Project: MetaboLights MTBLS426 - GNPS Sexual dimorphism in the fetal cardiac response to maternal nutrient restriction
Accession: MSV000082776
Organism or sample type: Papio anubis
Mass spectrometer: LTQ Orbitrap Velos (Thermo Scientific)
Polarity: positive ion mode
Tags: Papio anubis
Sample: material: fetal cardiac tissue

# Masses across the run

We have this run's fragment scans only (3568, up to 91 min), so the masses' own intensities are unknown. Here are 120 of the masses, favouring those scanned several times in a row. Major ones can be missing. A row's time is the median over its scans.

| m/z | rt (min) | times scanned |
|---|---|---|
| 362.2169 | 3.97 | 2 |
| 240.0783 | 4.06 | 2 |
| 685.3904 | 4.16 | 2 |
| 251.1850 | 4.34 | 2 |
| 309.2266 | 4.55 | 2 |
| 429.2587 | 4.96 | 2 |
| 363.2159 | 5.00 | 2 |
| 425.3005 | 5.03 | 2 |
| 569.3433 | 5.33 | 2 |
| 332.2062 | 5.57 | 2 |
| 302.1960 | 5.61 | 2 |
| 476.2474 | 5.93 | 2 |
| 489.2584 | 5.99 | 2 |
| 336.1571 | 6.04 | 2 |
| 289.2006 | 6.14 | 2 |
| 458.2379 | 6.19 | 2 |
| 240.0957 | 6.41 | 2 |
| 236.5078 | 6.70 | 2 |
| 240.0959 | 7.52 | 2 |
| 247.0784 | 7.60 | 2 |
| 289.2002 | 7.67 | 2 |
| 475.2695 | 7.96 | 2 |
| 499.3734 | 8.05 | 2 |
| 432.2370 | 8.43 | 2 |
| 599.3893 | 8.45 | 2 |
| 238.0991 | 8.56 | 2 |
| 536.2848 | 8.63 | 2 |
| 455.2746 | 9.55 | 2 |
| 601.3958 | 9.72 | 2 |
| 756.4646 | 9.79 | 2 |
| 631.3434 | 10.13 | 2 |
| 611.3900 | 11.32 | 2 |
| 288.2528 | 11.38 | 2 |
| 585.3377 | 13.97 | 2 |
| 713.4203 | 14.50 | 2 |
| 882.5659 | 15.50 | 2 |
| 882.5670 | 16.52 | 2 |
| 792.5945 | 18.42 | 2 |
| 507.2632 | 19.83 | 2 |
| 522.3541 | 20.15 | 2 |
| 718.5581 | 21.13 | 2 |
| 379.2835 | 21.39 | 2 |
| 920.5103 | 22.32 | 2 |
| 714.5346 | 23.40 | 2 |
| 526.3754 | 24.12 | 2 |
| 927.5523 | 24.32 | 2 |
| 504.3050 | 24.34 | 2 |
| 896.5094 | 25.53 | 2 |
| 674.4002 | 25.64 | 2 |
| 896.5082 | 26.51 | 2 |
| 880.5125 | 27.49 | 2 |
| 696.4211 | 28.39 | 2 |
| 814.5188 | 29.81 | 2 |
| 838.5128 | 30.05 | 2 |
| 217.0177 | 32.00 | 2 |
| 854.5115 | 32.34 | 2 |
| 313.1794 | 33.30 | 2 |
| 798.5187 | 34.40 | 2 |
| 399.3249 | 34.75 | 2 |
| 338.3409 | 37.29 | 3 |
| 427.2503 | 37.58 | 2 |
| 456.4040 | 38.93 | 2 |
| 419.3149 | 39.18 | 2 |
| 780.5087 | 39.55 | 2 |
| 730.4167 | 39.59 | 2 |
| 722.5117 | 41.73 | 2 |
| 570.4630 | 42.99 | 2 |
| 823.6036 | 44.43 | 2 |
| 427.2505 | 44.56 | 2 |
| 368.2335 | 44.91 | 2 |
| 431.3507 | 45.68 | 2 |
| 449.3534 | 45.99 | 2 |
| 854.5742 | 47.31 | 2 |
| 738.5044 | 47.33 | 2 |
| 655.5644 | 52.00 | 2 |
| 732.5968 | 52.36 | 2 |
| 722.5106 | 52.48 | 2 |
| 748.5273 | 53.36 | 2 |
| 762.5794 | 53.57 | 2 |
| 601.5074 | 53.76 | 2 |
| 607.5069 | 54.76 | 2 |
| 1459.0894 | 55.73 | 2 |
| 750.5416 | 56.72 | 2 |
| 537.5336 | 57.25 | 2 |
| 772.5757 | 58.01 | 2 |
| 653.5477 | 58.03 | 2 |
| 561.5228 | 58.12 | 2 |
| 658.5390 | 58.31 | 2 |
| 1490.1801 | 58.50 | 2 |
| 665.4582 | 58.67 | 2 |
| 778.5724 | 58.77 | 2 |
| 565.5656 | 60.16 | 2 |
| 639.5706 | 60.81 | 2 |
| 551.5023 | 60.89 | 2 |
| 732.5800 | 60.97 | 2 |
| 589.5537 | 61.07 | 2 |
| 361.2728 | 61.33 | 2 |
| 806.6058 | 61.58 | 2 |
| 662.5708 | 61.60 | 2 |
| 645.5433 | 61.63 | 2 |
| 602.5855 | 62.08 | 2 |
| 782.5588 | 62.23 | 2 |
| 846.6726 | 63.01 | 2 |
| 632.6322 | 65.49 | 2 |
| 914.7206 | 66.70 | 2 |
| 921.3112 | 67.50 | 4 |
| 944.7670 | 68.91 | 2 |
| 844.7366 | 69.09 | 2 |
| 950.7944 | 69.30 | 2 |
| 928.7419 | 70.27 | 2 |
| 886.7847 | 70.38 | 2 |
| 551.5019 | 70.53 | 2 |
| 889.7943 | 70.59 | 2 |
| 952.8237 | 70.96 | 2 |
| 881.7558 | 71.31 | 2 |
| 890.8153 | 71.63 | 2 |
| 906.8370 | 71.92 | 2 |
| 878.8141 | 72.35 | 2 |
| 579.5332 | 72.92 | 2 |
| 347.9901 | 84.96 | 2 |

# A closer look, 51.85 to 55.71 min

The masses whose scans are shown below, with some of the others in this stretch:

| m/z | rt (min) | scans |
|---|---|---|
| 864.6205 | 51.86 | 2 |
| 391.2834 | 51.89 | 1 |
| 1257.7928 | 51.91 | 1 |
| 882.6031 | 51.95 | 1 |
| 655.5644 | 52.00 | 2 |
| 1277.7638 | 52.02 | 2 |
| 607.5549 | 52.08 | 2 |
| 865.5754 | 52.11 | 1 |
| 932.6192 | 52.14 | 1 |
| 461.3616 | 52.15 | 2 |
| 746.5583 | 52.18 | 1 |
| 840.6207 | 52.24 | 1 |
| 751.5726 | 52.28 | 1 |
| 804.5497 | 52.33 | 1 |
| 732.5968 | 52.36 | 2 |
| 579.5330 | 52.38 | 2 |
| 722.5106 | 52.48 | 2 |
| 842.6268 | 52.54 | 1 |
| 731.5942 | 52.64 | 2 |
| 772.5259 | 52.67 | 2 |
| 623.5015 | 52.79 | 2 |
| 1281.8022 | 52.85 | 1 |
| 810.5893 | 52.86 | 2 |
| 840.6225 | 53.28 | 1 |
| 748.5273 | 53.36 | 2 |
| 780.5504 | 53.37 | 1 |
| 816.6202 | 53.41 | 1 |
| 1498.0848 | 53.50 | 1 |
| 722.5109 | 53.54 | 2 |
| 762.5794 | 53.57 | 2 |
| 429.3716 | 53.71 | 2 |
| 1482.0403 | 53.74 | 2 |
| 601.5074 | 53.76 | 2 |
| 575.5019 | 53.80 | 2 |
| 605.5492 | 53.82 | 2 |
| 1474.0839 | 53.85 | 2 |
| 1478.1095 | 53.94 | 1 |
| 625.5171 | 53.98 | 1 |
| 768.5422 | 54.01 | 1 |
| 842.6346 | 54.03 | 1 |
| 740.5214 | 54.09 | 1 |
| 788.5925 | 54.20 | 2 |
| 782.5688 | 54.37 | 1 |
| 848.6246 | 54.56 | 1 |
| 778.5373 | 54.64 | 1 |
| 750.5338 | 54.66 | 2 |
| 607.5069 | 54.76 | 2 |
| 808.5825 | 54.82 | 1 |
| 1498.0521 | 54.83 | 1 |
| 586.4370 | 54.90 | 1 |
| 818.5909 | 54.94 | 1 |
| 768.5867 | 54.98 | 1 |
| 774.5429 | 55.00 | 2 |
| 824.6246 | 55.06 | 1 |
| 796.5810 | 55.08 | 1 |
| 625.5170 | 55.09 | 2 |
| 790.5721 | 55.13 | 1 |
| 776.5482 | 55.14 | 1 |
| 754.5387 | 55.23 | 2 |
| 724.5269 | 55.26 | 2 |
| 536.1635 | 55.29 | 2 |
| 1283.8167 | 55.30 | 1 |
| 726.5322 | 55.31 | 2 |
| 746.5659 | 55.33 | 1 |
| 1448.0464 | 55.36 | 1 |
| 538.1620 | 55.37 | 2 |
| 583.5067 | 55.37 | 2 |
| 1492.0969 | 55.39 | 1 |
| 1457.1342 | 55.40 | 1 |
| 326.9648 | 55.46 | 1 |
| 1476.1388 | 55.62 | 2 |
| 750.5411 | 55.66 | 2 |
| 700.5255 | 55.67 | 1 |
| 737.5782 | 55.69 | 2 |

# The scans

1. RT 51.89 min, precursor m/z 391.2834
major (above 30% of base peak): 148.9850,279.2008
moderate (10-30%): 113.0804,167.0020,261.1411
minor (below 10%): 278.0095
Best ion formula, uncertain: C24H39O4+. Much of the strong signal is not assigned to this ion.

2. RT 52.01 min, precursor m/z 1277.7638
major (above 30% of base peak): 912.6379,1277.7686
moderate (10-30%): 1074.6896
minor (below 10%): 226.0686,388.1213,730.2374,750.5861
[M+Na]+ of C62H114N2O23; a weak lead is CCCCCCCCCCCCCC=CC(O)C(COC1OC(CO)C(OC2OC(CO)C(OC3OC(CO)C(O)C(O)C3NC(C)=O)C(OC3OC(CO)C(O)C(O)C3O)C2O)C(O)C1O)NC(=O)CCCCCCCCCCCCCCCCC or something close to it. (p = 0.52). Likely class: Sphingolipids.
Peaks: 388.1213 C14H23NNaO10+; 1074.6896 C54H101NNaO18+; 1277.7686 precursor

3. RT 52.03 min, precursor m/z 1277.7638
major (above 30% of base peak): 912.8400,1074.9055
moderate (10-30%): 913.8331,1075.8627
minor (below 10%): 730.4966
[M+Na]+ of C62H114N2O23; a weak lead is CCCCCCCCCCCCCC=CC(O)C(COC1OC(CO)C(OC2OC(CO)C(OC3OC(CO)C(O)C(O)C3NC(C)=O)C(OC3OC(CO)C(O)C(O)C3O)C2O)C(O)C1O)NC(=O)CCCCCCCCCCCCCCCCC or something close to it. (p = 0.51) Likely class: Sphingolipids. A better scan would help confirm this.

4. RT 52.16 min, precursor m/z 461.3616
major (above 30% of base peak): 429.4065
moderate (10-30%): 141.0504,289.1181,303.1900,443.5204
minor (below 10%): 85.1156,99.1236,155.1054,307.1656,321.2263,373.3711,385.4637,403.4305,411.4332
Best ion formula, uncertain: C29H49O4+. A better scan would help confirm this. Much of the strong signal is not assigned to this ion.

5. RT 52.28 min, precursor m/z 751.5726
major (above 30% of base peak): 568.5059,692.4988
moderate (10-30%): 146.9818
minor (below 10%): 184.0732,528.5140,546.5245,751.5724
Lipid SM 36:2;O2 (C41H81N2O6P, [M+Na]+); chains and positions are not fixed. (p = 1.00).
Peaks: 146.9818 C2H5NaO4P+; 692.4988 C38H72NNaO6P+ (C3H9N lost); 751.5724 precursor

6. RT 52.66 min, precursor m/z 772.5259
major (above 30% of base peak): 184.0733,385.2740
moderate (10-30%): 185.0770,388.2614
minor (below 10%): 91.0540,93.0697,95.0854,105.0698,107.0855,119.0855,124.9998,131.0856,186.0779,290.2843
The ion is C45H75NO7P+. (p = 0.99). Likely class: Glycerophospholipids.
Peaks: 91.0540 C7H7+; 93.0697 C7H9+; 184.0733 C5H15NO4P+; 290.2843 C20H36N+; 385.2740 C25H37O3+

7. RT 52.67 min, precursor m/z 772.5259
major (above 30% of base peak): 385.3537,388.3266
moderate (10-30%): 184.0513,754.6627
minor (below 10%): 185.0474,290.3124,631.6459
The ion is C45H75NO7P+. (p = 0.97) Likely class: Glycerophospholipids. A better scan would help confirm this.

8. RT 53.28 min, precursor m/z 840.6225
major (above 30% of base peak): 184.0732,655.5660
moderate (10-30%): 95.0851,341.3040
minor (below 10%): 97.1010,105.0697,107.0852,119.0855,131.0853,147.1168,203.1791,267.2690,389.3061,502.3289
Small ions: 131.0853 C10H11+, 119.0855 C9H11+, 107.0852 C8H11+, 105.0697 C8H9+, 97.1010 C7H13+, 95.0851 C7H11+.

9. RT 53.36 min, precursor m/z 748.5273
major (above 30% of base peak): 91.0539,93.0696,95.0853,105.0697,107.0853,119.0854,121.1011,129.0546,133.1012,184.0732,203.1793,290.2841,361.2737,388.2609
The ion is C43H75NO7P+. (p = 1.00). Likely class: Glycerophospholipids.
Peaks: 91.0539 C7H7+; 93.0696 C7H9+; 95.0853 C7H11+; 105.0697 C8H9+; 107.0853 C8H11+; 119.0854 C9H11+; 121.1011 C9H13+; 129.0546 C6H9O3+; 133.1012 C10H13+; 184.0732 C5H15NO4P+; 203.1793 C15H23+; 290.2841 C20H36N+; 361.2737 C23H37O3+; 388.2609 C20H39NO4P+

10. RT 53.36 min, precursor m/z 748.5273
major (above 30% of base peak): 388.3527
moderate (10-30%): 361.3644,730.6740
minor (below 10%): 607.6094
The ion is C43H75NO7P+. (p = 0.98) Likely class: Glycerophospholipids. A better scan would help confirm this.

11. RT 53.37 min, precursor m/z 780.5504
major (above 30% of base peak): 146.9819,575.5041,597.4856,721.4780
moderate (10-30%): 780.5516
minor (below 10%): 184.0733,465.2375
C42H80NNaO8P+; most likely C42H80NO8P as [M+Na]+. No structure assigned. (p = 0.83). Likely class: Glycerophospholipids.
Peaks: 146.9819 C2H5NaO4P+; 575.5041 C37H67O4+; 721.4780 C39H71NaO8P+ (C3H9N lost); 780.5516 precursor

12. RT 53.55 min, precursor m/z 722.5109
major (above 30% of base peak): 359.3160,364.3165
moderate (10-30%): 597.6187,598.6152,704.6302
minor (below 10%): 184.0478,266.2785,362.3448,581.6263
The ion is C41H73NO7P+. A better scan would help confirm this. Much of the strong signal is not assigned to this ion.

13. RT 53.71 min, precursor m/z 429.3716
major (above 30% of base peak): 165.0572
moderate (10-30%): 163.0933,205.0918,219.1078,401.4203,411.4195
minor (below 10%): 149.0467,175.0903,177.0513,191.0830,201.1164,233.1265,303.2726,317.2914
The ion is C29H49O2+. A better scan would help confirm this. Much of the strong signal is not assigned to this ion.

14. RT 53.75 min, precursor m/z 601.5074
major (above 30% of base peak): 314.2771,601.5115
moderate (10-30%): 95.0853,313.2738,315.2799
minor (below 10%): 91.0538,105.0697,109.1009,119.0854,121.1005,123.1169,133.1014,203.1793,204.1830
Small ions: 133.1014 C10H13+, 123.1169 C9H15+, 121.1005 C9H13+, 119.0854 C9H11+, 109.1009 C8H13+, 105.0697 C8H9+, 95.0853 C7H11+, 91.0538 C7H7+.

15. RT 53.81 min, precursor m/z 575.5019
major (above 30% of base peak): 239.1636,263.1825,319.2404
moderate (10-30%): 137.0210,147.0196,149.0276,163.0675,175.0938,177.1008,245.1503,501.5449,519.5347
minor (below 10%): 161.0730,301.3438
The ion is C37H67O4+. A better scan would help confirm this. Much of the strong signal is not assigned to this ion.

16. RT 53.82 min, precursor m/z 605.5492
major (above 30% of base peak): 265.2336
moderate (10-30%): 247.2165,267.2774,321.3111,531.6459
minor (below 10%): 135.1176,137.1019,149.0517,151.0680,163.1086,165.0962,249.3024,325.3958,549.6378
Best ion formula, uncertain: C39H73O4+. Much of the strong signal is not assigned to this ion.

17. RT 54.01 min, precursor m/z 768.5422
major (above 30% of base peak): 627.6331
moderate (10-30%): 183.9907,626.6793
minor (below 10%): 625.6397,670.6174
Best ion formula, uncertain: C43H77NO8P+. The selected precursor is its M+2 isotope peak.

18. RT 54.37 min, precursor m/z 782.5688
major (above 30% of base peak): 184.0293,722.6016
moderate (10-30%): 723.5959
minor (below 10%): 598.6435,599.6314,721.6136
Best ion formula, uncertain: C44H81NO8P+.

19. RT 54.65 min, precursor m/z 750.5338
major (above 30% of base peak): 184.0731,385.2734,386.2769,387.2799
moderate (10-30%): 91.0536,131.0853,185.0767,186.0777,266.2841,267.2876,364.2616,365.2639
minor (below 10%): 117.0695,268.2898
Small ions: 131.0853 C10H11+, 117.0695 C9H9+, 91.0536 C7H7+.

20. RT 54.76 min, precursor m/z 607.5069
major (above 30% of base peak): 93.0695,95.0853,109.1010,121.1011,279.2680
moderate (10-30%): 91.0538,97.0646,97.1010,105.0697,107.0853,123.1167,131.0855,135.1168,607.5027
Best ion formula, uncertain: C41H67O3+.
Peaks: 91.0538 C7H7+; 93.0695 C7H9+; 95.0853 C7H11+; 97.0646 C6H9O+; 97.1010 C7H13+; 105.0697 C8H9+; 107.0853 C8H11+; 109.1010 C8H13+; 121.1011 C9H13+; 123.1167 C9H15+; 131.0855 C10H11+; 135.1168 C10H15+; 279.2680 C19H35O+; 607.5027 precursor

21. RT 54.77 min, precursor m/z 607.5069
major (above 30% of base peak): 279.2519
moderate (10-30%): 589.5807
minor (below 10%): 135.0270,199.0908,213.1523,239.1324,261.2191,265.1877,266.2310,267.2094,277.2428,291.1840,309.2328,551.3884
Best ion formula, uncertain: C41H67O3+. Another ion of the same compound would help confirm this. Much of the strong signal is not assigned to this ion.

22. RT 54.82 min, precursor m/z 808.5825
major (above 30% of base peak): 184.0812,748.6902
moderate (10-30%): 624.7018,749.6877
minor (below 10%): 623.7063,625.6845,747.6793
Best ion formula, uncertain: C46H83NO8P+. Much of the strong signal is not assigned to this ion.

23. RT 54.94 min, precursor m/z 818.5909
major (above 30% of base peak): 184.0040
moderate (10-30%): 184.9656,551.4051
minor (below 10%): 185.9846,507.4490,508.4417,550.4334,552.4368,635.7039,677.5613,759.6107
Best ion formula, uncertain: C44H85NO10P+. A better scan would help confirm this.

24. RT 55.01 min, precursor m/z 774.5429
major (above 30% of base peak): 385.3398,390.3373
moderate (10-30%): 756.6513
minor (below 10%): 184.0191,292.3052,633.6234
The ion is C45H77NO7P+. (p = 0.97). Likely class: Glycerophospholipids. A better scan would help confirm this.
Peaks: 390.3373 C25H44NO2+

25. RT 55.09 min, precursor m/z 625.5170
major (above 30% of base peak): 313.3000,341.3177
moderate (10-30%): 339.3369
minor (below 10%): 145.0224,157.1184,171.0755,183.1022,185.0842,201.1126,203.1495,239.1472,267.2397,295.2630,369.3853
The ion is C41H69O4+. A better scan would help confirm this.

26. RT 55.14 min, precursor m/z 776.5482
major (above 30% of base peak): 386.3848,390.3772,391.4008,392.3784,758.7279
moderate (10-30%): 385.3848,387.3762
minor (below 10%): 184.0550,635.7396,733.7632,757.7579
Best ion formula, uncertain: C45H77NO7P+. The selected precursor is its M+2 isotope peak.

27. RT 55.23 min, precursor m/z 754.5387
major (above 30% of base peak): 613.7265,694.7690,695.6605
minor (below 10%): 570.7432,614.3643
The ion is C42H77NO8P+. A better scan would help confirm this. Much of the strong signal is not assigned to this ion.

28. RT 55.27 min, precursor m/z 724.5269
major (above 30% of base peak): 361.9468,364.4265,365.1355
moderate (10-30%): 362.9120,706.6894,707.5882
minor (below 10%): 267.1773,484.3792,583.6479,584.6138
The ion is C41H75NO7P+. A better scan would help confirm this. Much of the strong signal is not assigned to this ion.

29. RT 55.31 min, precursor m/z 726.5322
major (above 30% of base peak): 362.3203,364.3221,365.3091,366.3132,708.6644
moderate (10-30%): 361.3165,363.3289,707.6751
The ion is C41H75NO7P+. (p = 0.94) Likely class: Glycerophospholipids. The selected precursor is its M+2 isotope peak.

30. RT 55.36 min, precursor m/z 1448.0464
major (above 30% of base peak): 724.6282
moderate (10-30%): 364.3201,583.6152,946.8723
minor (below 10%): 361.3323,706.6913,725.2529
Best ion formula, uncertain: C82H149N2O14P2+. Another ion of the same compound would help confirm this. Much of the strong signal is not assigned to this ion.

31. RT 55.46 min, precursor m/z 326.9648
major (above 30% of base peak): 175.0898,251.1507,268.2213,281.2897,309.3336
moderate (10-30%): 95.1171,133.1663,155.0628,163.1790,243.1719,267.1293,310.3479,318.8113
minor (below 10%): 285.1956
Reads as inorganic or metal-containing ion. A better scan would help confirm this. (p = 0.78)

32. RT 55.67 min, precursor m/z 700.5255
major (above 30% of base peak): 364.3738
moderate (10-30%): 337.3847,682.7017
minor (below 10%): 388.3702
Best ion formula, uncertain: C39H75NO7P+. Much of the strong signal is not assigned to this ion.

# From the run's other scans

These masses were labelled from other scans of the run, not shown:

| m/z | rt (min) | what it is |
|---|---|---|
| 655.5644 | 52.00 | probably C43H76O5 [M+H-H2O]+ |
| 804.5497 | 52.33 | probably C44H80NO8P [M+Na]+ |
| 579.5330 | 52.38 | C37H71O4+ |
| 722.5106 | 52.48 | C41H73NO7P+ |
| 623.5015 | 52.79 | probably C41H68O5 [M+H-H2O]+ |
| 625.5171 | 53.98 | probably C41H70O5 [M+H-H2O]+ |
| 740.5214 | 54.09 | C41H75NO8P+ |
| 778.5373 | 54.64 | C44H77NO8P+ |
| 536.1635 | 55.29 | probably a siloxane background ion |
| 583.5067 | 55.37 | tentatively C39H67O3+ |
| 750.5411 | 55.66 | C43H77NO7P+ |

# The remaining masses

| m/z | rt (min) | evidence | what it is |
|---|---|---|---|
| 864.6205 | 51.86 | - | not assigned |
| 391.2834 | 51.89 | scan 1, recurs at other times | tentatively C24H39O4+ (the spectrum may be mixed) (perhaps background, or a peak's tail) |
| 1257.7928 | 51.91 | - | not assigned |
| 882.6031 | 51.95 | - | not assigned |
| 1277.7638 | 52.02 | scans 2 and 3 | tentatively CCCCCCCCCCCCCC=CC(O)C(COC1OC(CO)C(OC2OC(CO)C(OC3OC(CO)C(O)C(O)C3NC(C)=O)C(OC3OC(CO)C(O)C(O)C3O)C2O)C(O)C1O)NC(=O)CCCCCCCCCCCCCCCCC or an isomer, C62H114N2O23 [M+Na]+ |
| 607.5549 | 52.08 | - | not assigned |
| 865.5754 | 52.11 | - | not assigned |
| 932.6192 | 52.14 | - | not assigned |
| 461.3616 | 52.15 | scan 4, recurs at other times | tentatively C29H49O4+ (the spectrum may be mixed) (perhaps background, or a peak's tail) |
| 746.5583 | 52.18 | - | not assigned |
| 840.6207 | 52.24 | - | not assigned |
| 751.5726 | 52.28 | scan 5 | SM 36:2;O2, C41H81N2O6P [M+Na]+ |
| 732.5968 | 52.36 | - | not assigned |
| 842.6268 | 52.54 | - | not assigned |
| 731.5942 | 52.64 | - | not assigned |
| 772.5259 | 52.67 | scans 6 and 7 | C45H75NO7P+ |
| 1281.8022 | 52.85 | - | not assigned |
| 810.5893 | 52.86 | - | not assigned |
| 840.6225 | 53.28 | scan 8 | not assigned |
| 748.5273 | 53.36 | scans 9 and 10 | C43H75NO7P+ |
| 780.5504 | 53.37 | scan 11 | probably C42H80NO8P [M+Na]+ |
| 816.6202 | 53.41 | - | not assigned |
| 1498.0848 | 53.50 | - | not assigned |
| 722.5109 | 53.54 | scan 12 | probably C41H73NO7P+ (the spectrum may be mixed) |
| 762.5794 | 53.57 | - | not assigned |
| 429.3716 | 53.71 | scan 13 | probably C29H49O2+ (the spectrum may be mixed) |
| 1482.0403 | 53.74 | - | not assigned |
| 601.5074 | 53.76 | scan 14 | not assigned |
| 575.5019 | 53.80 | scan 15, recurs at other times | probably C37H67O4+ (the spectrum may be mixed) (perhaps background, or a peak's tail) |
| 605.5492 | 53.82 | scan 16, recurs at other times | tentatively C39H73O4+ (the spectrum may be mixed) (perhaps background, or a peak's tail) |
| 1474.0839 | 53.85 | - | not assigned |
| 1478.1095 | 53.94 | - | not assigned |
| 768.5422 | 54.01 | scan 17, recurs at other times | perhaps an isotope peak of C43H77NO8P+ (perhaps background, or a peak's tail) |
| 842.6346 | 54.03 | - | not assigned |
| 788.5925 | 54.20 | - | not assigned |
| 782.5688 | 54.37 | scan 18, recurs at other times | tentatively C44H81NO8P+ (perhaps background, or a peak's tail) |
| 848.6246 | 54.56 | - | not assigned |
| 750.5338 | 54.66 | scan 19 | not assigned |
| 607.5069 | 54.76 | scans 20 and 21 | tentatively C41H67O3+ |
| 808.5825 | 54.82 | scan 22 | tentatively C46H83NO8P+ (the spectrum may be mixed) |
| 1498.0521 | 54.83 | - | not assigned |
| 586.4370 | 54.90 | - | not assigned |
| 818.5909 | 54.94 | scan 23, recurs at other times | tentatively C44H85NO10P+ (perhaps background, or a peak's tail) |
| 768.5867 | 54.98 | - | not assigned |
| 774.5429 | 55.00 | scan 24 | probably C45H77NO7P+ |
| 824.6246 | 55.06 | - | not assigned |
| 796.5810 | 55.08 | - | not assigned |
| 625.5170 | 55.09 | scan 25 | probably C41H69O4+ |
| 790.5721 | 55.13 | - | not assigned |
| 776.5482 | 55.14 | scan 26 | perhaps an isotope peak of C45H77NO7P+ |
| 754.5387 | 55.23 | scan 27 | probably C42H77NO8P+ (the spectrum may be mixed) |
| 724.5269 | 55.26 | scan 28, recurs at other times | probably C41H75NO7P+ (the spectrum may be mixed) (perhaps background, or a peak's tail) |
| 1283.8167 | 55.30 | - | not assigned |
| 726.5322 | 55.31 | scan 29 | perhaps an isotope peak of C41H75NO7P+ |
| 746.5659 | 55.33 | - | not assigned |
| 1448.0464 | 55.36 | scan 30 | tentatively C82H149N2O14P2+ (the spectrum may be mixed) |
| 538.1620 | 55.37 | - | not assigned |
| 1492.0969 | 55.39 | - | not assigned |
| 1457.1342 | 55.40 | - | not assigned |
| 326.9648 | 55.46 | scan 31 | probably an inorganic or metal-containing ion |
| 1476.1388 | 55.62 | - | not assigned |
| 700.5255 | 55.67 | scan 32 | tentatively C39H75NO7P+ (the spectrum may be mixed) |
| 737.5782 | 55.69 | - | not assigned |